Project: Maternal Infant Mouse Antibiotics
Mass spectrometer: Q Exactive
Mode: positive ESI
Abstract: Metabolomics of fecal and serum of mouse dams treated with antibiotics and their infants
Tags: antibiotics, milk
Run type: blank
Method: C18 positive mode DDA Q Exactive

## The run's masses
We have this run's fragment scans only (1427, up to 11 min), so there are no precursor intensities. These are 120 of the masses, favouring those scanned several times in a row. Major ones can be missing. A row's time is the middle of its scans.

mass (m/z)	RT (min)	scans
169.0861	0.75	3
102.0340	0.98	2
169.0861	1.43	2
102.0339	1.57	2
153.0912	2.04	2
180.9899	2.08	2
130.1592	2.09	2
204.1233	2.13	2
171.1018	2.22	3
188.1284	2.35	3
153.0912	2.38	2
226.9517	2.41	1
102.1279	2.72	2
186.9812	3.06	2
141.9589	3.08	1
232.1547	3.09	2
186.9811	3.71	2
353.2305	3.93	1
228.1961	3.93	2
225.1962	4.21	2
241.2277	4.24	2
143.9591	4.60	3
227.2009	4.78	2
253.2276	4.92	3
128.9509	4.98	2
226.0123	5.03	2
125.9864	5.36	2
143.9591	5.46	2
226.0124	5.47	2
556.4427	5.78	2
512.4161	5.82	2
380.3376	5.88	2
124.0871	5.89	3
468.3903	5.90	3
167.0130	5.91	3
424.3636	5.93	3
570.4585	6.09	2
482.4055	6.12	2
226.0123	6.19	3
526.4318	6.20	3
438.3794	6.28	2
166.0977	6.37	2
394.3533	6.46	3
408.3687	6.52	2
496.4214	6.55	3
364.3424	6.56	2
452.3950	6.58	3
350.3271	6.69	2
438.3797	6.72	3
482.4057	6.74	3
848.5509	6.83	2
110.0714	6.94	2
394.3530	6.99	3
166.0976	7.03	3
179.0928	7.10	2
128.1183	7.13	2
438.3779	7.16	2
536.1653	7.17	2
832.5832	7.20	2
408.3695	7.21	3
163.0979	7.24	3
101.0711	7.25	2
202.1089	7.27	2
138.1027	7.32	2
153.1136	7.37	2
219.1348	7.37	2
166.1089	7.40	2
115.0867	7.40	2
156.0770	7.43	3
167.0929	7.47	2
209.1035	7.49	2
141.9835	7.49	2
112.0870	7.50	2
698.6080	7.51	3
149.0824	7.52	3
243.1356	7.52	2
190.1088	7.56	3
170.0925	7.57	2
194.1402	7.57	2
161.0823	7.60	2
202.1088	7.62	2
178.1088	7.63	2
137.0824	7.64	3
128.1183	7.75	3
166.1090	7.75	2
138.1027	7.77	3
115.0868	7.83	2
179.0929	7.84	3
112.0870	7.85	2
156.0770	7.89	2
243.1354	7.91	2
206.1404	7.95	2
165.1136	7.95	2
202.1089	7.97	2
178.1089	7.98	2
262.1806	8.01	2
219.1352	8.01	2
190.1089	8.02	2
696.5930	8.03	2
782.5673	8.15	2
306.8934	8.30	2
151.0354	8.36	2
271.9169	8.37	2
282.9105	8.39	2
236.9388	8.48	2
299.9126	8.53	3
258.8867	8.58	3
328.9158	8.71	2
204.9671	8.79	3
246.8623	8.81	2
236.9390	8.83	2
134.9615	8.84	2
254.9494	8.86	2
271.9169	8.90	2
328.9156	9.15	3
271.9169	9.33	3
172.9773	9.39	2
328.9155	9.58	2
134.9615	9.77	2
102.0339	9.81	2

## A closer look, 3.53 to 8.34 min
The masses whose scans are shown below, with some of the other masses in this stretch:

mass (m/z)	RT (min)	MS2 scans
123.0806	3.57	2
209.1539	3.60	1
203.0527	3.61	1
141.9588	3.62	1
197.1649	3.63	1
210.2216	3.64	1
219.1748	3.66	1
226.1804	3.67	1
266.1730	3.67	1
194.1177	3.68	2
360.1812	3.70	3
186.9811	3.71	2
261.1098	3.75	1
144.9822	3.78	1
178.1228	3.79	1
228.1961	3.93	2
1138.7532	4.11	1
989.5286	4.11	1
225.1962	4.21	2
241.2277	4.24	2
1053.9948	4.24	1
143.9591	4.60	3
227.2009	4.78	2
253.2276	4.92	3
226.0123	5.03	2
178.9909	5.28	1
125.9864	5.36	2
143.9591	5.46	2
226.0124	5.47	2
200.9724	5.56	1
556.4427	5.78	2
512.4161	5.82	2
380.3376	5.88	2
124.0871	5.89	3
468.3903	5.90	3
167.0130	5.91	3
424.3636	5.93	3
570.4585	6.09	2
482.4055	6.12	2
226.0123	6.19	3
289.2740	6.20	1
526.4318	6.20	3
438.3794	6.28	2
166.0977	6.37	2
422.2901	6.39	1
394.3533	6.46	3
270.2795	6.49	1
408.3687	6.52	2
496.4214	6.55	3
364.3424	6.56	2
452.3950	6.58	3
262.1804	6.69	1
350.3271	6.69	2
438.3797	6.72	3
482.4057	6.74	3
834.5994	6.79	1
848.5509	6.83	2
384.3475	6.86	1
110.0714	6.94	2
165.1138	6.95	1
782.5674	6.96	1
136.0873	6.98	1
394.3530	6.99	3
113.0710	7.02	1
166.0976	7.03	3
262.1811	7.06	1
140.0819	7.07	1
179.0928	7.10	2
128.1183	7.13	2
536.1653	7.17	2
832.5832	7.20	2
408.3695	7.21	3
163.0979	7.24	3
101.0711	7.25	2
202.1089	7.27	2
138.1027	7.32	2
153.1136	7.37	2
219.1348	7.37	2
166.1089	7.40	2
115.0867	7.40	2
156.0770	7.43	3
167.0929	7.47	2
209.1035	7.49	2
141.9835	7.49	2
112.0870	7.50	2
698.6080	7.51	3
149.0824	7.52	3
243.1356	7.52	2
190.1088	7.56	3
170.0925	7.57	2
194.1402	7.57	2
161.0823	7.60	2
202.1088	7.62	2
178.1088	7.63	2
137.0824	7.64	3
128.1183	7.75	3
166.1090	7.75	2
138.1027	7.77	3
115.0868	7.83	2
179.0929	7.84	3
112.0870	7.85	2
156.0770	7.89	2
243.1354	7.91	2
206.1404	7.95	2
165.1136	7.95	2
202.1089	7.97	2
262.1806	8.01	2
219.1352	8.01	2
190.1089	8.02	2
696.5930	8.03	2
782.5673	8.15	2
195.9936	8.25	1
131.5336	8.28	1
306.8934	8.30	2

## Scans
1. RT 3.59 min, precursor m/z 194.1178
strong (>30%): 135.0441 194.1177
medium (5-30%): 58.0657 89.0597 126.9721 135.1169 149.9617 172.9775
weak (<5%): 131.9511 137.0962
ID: Best ion formula, uncertain: C11H16NO2+. (p = 0.66).
Chance of each structure for C11H16NO2 [M]+: (3-carboxyphenyl)methyl-trimethylazanium, C[N+](C)(C)Cc1cccc(C(=O)O)c1: 0.36; (4-carboxyphenyl)methyl-trimethylazanium, C[N+](C)(C)Cc1ccc(C(=O)O)cc1: 0.05; something else: 0.59
Fragment ions: 194.1177: precursor; 137.0962: C9H13O+ (loss of C2H3NO); 135.1169: C10H15+ (loss of CHNO2); 135.0441: C8H7O2+ (loss of C3H9N); 58.0657: C3H8N+

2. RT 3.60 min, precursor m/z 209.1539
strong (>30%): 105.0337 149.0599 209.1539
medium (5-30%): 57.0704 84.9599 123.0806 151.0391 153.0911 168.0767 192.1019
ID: Composition C13H21O2+; not identified further. This scan alone may not settle the call.

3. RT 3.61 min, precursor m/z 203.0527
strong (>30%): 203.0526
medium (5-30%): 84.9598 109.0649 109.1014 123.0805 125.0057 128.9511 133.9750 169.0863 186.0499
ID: Composition C12H11OS+; not identified further. This scan alone may not settle the call.

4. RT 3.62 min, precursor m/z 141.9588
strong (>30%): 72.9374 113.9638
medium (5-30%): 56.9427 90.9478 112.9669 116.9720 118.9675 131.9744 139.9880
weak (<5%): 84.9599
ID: Likely inorganic or metal-containing ion. (p = 0.80)

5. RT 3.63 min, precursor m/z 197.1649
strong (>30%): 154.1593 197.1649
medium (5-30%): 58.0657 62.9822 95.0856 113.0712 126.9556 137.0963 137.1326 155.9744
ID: Best ion formula, uncertain: C11H21N2O+. (p = 0.82).
Chance of each structure for C11H20N2O [M+H]+: [3-(aminomethyl)-3,5,5-trimethylcyclohexyl] cyanate, CC1(C)CC(OC#N)CC(C)(CN)C1: 0.14; 7,8,9-trimethyl-1-oxa-3-azaspiro[4.5]dec-2-en-2-amine, CC1CC2(CN=C(N)O2)CC(C)C1C: 0.03; something else: 0.83
Fragment ions: 197.1649: precursor; 154.1593: C10H20N+ (loss of HNCO); 137.1326: C10H17+ (loss of CH4N2O); 137.0963: C9H13O+ (loss of C2H8N2); 113.0712: C5H9N2O+ (loss of C6H12); 95.0856: C7H11+; 58.0657: C3H8N+

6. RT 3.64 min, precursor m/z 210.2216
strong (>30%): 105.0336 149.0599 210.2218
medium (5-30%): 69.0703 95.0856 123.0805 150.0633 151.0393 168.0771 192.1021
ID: Best ion formula, uncertain: C14H28N+. This ion alone may not settle the call. Some main peaks are unassigned, so the spectrum may be mixed.

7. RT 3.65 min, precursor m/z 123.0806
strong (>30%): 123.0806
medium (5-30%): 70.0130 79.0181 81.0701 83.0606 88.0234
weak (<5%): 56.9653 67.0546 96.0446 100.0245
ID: Likely formula C8H10O ([M+H]+, ion C8H11O+).

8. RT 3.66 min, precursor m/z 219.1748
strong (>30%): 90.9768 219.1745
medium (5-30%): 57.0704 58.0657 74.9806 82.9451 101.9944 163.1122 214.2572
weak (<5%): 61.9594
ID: Best ion formula, uncertain: C15H23O+.

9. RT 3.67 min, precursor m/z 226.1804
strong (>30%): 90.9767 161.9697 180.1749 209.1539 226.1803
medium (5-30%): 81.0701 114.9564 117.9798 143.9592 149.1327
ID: Composition C13H24NO2+; not identified further. This scan alone may not settle the call. (p = 0.95).
Fragment ions: 226.1803: precursor; 209.1539: C13H21O2+ (loss of NH3); 180.1749: C12H22N+ (loss of CH2O2); 149.1327: C11H17+ (loss of C2H7NO2); 81.0701: C6H9+

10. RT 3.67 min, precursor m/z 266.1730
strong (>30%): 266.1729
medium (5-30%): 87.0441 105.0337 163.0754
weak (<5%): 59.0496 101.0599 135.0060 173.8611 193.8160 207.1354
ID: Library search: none. No formula scored well. Fragments with one fitting formula: 101.0599 C5H9O2+, 87.0441 C4H7O2+, 59.0496 C3H7O+.

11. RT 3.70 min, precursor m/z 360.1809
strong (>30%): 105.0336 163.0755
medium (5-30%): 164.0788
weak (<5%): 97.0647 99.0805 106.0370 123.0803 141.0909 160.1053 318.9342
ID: [M+NH4]+ of C20H22O5; best candidate, uncertain: Di(propylene glycol) dibenzoate, CC(COCC(C)OC(=O)c1ccccc1)OC(=O)c1ccccc1. (p = 0.63). Class: Benzene and substituted derivatives.
Chance of each structure for C20H22O5 [M+NH4]+: Di(propylene glycol) dibenzoate, CC(COCC(C)OC(=O)c1ccccc1)OC(=O)c1ccccc1: 0.63; 2-(2-benzoyloxypropoxy)propyl benzoate, CC(COC(=O)c1ccccc1)OCC(C)OC(=O)c1ccccc1: 0.14; 2-(1-benzoyloxypropan-2-yloxy)propyl benzoate, CC(COC(=O)c1ccccc1)OC(C)COC(=O)c1ccccc1: 0.06; 3-(3-benzoyloxypropoxy)propyl benzoate, O=C(OCCCOCCCOC(=O)c1ccccc1)c1ccccc1: 0.04; something else: 0.13
Fragment ions: 163.0755: C10H11O2+; 105.0336: C7H5O+

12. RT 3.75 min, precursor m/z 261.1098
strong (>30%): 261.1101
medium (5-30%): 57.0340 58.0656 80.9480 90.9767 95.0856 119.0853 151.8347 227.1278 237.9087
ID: Composition C13H18NaO4+; not identified further. This ion alone may not settle the call.

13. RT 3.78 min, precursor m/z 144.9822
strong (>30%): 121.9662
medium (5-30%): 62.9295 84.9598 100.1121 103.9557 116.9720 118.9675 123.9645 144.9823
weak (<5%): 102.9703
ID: Likely inorganic or metal-containing ion. (p = 0.80)

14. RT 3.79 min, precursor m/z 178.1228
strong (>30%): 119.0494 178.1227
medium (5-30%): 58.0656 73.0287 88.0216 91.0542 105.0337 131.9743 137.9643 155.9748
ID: Composition C11H16NO+; not identified further. This scan alone may not settle the call.

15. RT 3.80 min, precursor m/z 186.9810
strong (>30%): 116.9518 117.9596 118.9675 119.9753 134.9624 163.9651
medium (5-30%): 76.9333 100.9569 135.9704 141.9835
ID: Likely inorganic or metal-containing ion. (p = 0.80)

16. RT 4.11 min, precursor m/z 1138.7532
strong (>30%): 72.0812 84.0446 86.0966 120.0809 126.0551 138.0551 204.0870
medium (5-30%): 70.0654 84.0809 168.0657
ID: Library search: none. No formula scored well. Fragments with one fitting formula: 168.0657 C8H10NO3+, 138.0551 C7H8NO2+, 126.0551 C6H8NO2+, 120.0809 C8H10N+, 86.0966 C5H12N+, 84.0809 C5H10N+, 84.0446 C4H6NO+, 72.0812 C4H10N+, 70.0654 C4H8N+. Possible markers: 120.0809 (phenylalanine immonium), 86.0966 (leucine or isoleucine immonium), 84.0809 (lysine or pipecolate immonium).

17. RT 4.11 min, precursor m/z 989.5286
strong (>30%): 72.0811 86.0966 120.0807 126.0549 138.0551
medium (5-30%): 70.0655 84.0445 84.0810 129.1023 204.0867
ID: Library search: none. No formula scored well. Fragments with one fitting formula: 138.0551 C7H8NO2+, 129.1023 C6H13N2O+, 126.0549 C6H8NO2+, 120.0807 C8H10N+, 86.0966 C5H12N+, 84.0810 C5H10N+, 84.0445 C4H6NO+, 72.0811 C4H10N+, 70.0655 C4H8N+. Possible markers: 120.0807 (phenylalanine immonium), 86.0966 (leucine or isoleucine immonium), 84.0445 (glutamate or glutamine fragment).

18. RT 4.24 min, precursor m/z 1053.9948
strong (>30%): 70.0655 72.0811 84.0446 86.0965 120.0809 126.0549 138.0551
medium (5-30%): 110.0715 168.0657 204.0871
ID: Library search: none. No formula scored well. Fragments with one fitting formula: 168.0657 C8H10NO3+, 138.0551 C7H8NO2+, 126.0549 C6H8NO2+, 120.0809 C8H10N+, 110.0715 C5H8N3+, 86.0965 C5H12N+, 84.0446 C4H6NO+, 72.0811 C4H10N+, 70.0655 C4H8N+. Possible markers: 120.0809 (phenylalanine immonium), 110.0715 (histidine immonium), 86.0965 (leucine or isoleucine immonium).

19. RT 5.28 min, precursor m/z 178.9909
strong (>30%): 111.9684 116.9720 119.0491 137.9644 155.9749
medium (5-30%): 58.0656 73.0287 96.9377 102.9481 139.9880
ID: Likely inorganic or metal-containing ion. (p = 0.80)

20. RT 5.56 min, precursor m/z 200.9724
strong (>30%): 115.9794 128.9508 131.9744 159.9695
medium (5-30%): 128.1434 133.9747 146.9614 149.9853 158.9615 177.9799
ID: Likely inorganic or metal-containing ion. (p = 0.80)

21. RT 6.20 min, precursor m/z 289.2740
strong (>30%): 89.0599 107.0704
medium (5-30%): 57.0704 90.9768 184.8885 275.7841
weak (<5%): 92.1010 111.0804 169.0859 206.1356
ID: Likely formula C17H36O3 ([M+H]+, ion C17H37O3+). (p = 0.95).
Chance of each structure for C17H36O3 [M+H]+: 2-(2-tridecoxyethoxy)ethanol, CCCCCCCCCCCCCOCCOCCO: 0.41; 2-[2-(11-methyldodecoxy)ethoxy]ethanol, CC(C)CCCCCCCCCCOCCOCCO: 0.04; something else: 0.55
Fragment ions: 111.0804: C7H11O+; 107.0704: C4H11O3+; 57.0704: C4H9+

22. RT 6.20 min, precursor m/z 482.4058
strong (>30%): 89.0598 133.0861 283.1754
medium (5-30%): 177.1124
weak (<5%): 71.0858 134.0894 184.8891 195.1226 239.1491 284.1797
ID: Likely formula C25H52O7 ([M+NH4]+, ion C25H56NO7+). (p = 0.91). Class: Organooxygen compounds.
Chance of each structure for C25H52O7 [M+NH4]+: CCCCCCCCCCCCCOCCOCCOCCOCCOCCOCCO: 0.28; CCCCCCCCCCCC(C)OCCOCCOCCOCCOCCOCCO (in silico): 0.06; something else: 0.66
Fragment ions: 283.1754: C12H27O7+

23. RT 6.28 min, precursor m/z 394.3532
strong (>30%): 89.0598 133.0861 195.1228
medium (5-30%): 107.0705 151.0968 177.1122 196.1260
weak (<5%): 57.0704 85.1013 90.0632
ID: Likely formula C21H44O5 ([M+NH4]+, ion C21H48NO5+). (p = 0.98). Class: Organooxygen compounds.
Chance of each structure for C21H44O5 [M+NH4]+: 2-[2-[2-(2-tridecoxyethoxy)ethoxy]ethoxy]ethanol, CCCCCCCCCCCCCOCCOCCOCCOCCO: 0.13; 2-[2-[2-(2-tridecan-7-yloxyethoxy)ethoxy]ethoxy]ethanol, CCCCCCC(CCCCCC)OCCOCCOCCOCCO: 0.06; CCCCCCCCCCCC(C)OCCOCCOCCOCCO (in silico): 0.04; something else: 0.77
Fragment ions: 195.1228: C8H19O5+; 151.0968: C6H15O4+; 107.0705: C4H11O3+; 85.1013: C6H13+; 57.0704: C4H9+

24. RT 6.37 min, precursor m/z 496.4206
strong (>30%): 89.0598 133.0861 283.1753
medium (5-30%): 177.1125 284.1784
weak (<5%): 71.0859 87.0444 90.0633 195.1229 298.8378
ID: Likely formula C26H54O7 ([M+NH4]+, ion C26H58NO7+). (p = 0.90). Class: Organooxygen compounds.
Fragment ions: 283.1753: C12H27O7+; 195.1229: C8H19O5+; 71.0859: C5H11+

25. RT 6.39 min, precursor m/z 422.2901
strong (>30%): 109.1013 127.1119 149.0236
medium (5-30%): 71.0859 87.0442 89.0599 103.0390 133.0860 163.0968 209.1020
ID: Composition C24H40NO5+; not identified further. (p = 0.94).
Chance of each structure for C24H36O5 [M+NH4]+: CCCCC(CC)COC(=O)c1ccccc1C(=O)OCC(CC)CCC(C)=O (in silico): 0.11; something else: 0.89
Fragment ions: 163.0968: C7H15O4+; 149.0236: C8H5O3+; 127.1119: C8H15O+; 109.1013: C8H13+; 103.0390: C4H7O3+; 87.0442: C4H7O2+; 71.0859: C5H11+

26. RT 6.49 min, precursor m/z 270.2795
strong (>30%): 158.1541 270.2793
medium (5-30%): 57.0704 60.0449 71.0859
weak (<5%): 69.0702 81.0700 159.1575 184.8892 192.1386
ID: Likely formula C17H35NO ([M+H]+, ion C17H36NO+). (p = 0.95).
Chance of each structure for C17H35NO [M+H]+: N,N-bis(2-ethylhexyl)formamide, CCCCC(CC)CN(C=O)CC(CC)CCCC: 0.28; N,N-dioctylformamide, CCCCCCCCN(C=O)CCCCCCCC: 0.06; N-octylnonanamide, CCCCCCCCNC(=O)CCCCCCCC: 0.04; something else: 0.62
Fragment ions: 270.2793: precursor; 158.1541: C9H20NO+; 81.0700: C6H9+; 71.0859: C5H11+; 69.0702: C5H9+; 60.0449: C2H6NO+; 57.0704: C4H9+

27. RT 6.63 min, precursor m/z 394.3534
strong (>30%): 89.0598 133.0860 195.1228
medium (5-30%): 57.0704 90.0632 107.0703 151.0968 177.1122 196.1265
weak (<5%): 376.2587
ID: Likely formula C21H44O5 ([M+NH4]+, ion C21H48NO5+). (p = 0.97). Class: Organooxygen compounds.
Chance of each structure for C21H44O5 [M+NH4]+: 2-[2-[2-(2-tridecoxyethoxy)ethoxy]ethoxy]ethanol, CCCCCCCCCCCCCOCCOCCOCCOCCO: 0.13; 2-[2-[2-(2-tridecan-7-yloxyethoxy)ethoxy]ethoxy]ethanol, CCCCCCC(CCCCCC)OCCOCCOCCOCCO: 0.06; CCCCCCCCCCCC(C)OCCOCCOCCOCCO (in silico): 0.04; something else: 0.77
Fragment ions: 195.1228: C8H19O5+; 151.0968: C6H15O4+; 107.0703: C4H11O3+; 57.0704: C4H9+

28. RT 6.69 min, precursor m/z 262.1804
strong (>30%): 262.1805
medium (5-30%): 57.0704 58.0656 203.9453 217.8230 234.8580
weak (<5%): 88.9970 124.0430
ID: Composition C16H24NO2+; not identified further. (p = 0.95).
Chance of each structure for C16H25NO3 [M+H-H2O]+: Axomadol, COc1cccc(C2(O)CC(O)CCC2CN(C)C)c1: 0.28; something else: 0.72
Fragment ions: 262.1805: precursor; 58.0656: C3H8N+; 57.0704: C4H9+

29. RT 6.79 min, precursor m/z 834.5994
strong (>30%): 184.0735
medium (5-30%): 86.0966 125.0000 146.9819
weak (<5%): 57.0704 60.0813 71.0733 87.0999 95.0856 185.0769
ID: [M+H]+ of PC 40:6, C48H84NO8P. (p = 0.98).
Fragment ions: 184.0735: C5H15NO4P+; 125.0000: C2H6O4P+; 86.0966: C5H12N+

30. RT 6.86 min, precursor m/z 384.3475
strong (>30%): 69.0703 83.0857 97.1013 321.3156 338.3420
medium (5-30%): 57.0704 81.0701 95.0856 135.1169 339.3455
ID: Likely formula C23H45NO3 ([M+H]+, ion C23H46NO3+). (p = 0.94).
Chance of each structure for C23H45NO3 [M+H]+: 23-amino-23-oxotricosanoic acid, NC(=O)CCCCCCCCCCCCCCCCCCCCCC(=O)O: 0.14; something else: 0.86
Fragment ions: 338.3420: C22H44NO+ (loss of CH2O2); 321.3156: C22H41O+ (loss of CH5NO2); 135.1169: C10H15+; 97.1013: C7H13+; 95.0856: C7H11+; 83.0857: C6H11+; 81.0701: C6H9+; 69.0703: C5H9+; 57.0704: C4H9+

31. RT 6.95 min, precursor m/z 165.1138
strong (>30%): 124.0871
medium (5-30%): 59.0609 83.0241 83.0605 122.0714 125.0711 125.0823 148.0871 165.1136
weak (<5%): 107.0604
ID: Composition C8H13N4+; not identified further. (p = 1.00).
Fragment ions: 165.1136: precursor; 148.0871: C8H10N3+ (loss of NH3); 125.0823: C5H9N4+ (loss of C3H4); 124.0871: C6H10N3+ (loss of C2H3N); 122.0714: C6H8N3+ (loss of C2H5N); 107.0604: C6H7N2+ (loss of C2H6N2); 83.0605: C4H7N2+ (loss of C4H6N2); 59.0609: C2H7N2+

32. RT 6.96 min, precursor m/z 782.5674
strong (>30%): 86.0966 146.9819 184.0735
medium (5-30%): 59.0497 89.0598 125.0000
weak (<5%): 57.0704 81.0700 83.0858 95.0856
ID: Composition C42H82NNaO8P+; not identified further. (p = 0.95). Class: Glycerophospholipids.
Fragment ions: 146.9819: C2H5NaO4P+; 95.0856: C7H11+; 86.0966: C5H12N+; 81.0700: C6H9+; 59.0497: C3H7O+; 57.0704: C4H9+

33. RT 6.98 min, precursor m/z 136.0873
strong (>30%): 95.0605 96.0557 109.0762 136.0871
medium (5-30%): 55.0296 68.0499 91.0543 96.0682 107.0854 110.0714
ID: Best ion formula, uncertain: C7H10N3+. (p = 0.82).
Fragment ions: 136.0871: precursor; 110.0714: C5H8N3+ (loss of C2H2); 109.0762: C6H9N2+ (loss of HCN); 96.0557: C4H6N3+ (loss of C3H4); 95.0605: C5H7N2+ (loss of C2H3N); 68.0499: C4H6N+ (loss of C3H4N2); 55.0296: C2H3N2+ (loss of C5H7N)

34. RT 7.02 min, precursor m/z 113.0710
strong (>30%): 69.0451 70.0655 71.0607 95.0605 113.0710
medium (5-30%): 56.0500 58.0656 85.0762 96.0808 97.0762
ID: Composition C5H9N2O+; not identified further. (p = 1.00).
Fragment ions: 113.0710: precursor; 95.0605: C5H7N2+ (loss of H2O); 85.0762: C4H9N2+ (loss of CO); 71.0607: C3H7N2+ (loss of C2H2O); 70.0655: C4H8N+ (loss of HNCO); 69.0451: C3H5N2+ (loss of C2H4O); 58.0656: C3H8N+ (loss of C2HNO); 56.0500: C3H6N+ (loss of C2H3NO)

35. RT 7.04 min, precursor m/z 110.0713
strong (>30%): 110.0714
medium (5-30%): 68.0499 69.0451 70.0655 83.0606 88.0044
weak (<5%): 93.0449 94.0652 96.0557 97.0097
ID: Composition C5H8N3+; not identified further. (p = 1.00).
Fragment ions: 110.0714: precursor; 96.0557: C4H6N3+ (loss of CH2); 93.0449: C5H5N2+ (loss of NH3); 83.0606: C4H7N2+ (loss of HCN); 70.0655: C4H8N+ (loss of CN2); 69.0451: C3H5N2+ (loss of C2H3N); 68.0499: C4H6N+ (loss of CH2N2)

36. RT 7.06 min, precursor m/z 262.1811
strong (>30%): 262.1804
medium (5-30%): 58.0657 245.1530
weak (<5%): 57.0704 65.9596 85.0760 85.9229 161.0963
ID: Composition C16H24NO2+; not identified further. (p = 0.97).
Fragment ions: 262.1804: precursor; 245.1530: C16H21O2+ (loss of NH3); 161.0963: C11H13O+; 58.0657: C3H8N+; 57.0704: C4H9+

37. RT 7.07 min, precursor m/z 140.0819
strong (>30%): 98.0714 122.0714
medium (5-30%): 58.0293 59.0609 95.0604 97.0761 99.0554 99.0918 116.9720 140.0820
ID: Composition C6H10N3O+; not identified further. (p = 0.99).
Fragment ions: 140.0820: precursor; 122.0714: C6H8N3+ (loss of H2O); 99.0554: C4H7N2O+ (loss of C2H3N); 98.0714: C4H8N3+ (loss of C2H2O); 97.0761: C5H9N2+ (loss of HNCO); 95.0604: C5H7N2+ (loss of CH3NO); 59.0609: C2H7N2+ (loss of C4H3NO); 58.0293: C2H4NO+ (loss of C4H6N2)

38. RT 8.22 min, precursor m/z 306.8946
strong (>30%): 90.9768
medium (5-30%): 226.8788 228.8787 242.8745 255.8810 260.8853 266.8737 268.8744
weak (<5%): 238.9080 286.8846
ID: Likely inorganic or metal-containing ion. (p = 0.80)

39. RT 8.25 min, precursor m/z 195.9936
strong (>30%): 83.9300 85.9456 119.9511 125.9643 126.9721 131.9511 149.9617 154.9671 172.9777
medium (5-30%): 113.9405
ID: Likely inorganic or metal-containing ion. (p = 0.80)

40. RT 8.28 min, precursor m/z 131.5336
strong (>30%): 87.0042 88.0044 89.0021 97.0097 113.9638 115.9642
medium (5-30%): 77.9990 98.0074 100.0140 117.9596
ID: Likely inorganic or metal-containing ion. This scan alone may not settle the call. (p = 0.78)

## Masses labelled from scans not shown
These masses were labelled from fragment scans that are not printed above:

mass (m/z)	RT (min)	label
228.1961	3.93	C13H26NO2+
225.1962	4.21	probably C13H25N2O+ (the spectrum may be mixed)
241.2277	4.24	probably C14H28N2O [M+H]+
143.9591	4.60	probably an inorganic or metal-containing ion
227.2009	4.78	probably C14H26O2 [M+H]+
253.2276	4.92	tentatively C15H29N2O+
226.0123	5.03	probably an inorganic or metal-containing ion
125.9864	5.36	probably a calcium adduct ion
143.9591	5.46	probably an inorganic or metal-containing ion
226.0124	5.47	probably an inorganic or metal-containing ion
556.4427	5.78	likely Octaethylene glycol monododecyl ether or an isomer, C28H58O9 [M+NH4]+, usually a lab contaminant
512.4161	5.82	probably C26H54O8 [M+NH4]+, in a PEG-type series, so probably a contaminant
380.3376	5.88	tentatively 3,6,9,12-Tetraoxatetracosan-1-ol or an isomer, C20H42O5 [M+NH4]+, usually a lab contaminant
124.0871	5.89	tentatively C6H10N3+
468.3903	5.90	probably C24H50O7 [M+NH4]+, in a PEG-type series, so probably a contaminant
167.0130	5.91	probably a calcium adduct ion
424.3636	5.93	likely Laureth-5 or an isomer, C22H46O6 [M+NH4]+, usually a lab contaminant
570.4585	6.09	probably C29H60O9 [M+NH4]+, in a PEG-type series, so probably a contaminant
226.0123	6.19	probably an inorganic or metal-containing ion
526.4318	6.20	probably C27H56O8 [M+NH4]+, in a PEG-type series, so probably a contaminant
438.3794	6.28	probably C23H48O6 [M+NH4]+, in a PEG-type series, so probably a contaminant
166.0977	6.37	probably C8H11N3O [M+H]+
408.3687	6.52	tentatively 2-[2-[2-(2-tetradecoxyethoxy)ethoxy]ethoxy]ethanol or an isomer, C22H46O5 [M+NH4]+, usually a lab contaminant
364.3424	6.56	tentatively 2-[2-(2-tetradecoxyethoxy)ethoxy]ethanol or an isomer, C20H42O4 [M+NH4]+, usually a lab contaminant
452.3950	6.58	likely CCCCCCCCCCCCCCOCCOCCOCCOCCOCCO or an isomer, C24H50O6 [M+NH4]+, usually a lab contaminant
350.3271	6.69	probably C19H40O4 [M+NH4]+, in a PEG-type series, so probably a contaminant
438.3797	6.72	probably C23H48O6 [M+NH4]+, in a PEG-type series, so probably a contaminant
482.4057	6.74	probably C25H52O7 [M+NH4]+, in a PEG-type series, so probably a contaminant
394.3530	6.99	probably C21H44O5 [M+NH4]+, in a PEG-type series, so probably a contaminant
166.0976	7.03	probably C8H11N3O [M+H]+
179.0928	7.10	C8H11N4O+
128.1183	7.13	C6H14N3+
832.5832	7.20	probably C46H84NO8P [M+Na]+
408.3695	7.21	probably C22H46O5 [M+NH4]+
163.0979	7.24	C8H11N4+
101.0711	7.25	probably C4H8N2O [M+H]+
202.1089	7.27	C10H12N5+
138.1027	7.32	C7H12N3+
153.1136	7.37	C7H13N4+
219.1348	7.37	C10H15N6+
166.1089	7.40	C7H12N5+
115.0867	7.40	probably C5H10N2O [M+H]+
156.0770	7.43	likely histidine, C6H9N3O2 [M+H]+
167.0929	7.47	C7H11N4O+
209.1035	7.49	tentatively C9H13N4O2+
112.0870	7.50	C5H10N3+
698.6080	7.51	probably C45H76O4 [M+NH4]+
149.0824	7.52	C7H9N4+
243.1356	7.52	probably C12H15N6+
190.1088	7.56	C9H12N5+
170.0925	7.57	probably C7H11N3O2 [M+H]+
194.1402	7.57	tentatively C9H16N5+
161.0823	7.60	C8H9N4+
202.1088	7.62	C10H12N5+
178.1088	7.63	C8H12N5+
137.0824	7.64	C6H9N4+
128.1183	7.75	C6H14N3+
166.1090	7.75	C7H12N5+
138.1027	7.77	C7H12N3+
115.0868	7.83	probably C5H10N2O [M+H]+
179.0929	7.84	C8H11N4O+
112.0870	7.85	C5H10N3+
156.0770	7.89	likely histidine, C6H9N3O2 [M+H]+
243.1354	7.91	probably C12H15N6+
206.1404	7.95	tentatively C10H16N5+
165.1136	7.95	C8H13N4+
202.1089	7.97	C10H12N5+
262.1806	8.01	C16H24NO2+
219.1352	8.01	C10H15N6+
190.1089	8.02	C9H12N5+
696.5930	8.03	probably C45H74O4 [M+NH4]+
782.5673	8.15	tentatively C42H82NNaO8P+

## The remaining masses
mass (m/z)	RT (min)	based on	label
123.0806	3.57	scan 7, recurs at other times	probably C8H10O [M+H]+ (perhaps background, or a peak's tail)
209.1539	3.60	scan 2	probably C13H21O2+
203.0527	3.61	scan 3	probably C12H11OS+
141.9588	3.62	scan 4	probably an inorganic or metal-containing ion
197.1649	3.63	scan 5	tentatively C11H21N2O+
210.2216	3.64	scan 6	tentatively C14H28N+ (the spectrum may be mixed)
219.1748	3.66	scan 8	tentatively C15H23O+
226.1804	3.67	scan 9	probably C13H24NO2+
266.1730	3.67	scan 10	unlabelled
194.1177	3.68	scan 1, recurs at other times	tentatively C11H16NO2+ (perhaps background, or a peak's tail)
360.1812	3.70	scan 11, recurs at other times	tentatively Di(propylene glycol) dibenzoate, C20H22O5 [M+NH4]+, usually a lab contaminant (perhaps background, or a peak's tail)
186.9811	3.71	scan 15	probably an inorganic or metal-containing ion
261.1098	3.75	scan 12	probably C13H18NaO4+
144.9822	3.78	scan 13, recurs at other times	probably an inorganic or metal-containing ion (perhaps background, or a peak's tail)
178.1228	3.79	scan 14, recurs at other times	probably C11H16NO+ (perhaps background, or a peak's tail)
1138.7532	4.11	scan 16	unlabelled
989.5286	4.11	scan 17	unlabelled
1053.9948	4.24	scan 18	unlabelled
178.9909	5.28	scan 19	probably an inorganic or metal-containing ion
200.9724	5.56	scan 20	probably an inorganic or metal-containing ion
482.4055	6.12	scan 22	probably C25H52O7 [M+NH4]+, in a PEG-type series, so probably a contaminant
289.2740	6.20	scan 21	probably C17H36O3 [M+H]+
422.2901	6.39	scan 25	C24H40NO5+
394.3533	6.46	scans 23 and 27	probably C21H44O5 [M+NH4]+, in a PEG-type series, so probably a contaminant
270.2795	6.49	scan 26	probably C17H35NO [M+H]+
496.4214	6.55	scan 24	probably C26H54O7 [M+NH4]+, in a PEG-type series, so probably a contaminant
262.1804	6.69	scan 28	C16H24NO2+
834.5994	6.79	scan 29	PC 40:6, C48H84NO8P [M+H]+
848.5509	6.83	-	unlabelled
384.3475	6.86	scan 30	probably C23H45NO3 [M+H]+
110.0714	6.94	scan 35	C5H8N3+
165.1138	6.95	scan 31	C8H13N4+
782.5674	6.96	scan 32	C42H82NNaO8P+
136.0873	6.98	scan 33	tentatively C7H10N3+
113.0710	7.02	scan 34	C5H9N2O+
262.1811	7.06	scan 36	C16H24NO2+
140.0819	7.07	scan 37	C6H10N3O+
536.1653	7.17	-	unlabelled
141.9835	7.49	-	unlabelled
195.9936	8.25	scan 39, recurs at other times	probably an inorganic or metal-containing ion (perhaps background, or a peak's tail)
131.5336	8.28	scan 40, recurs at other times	probably an inorganic or metal-containing ion (perhaps background, or a peak's tail)
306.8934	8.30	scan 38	probably an inorganic or metal-containing ion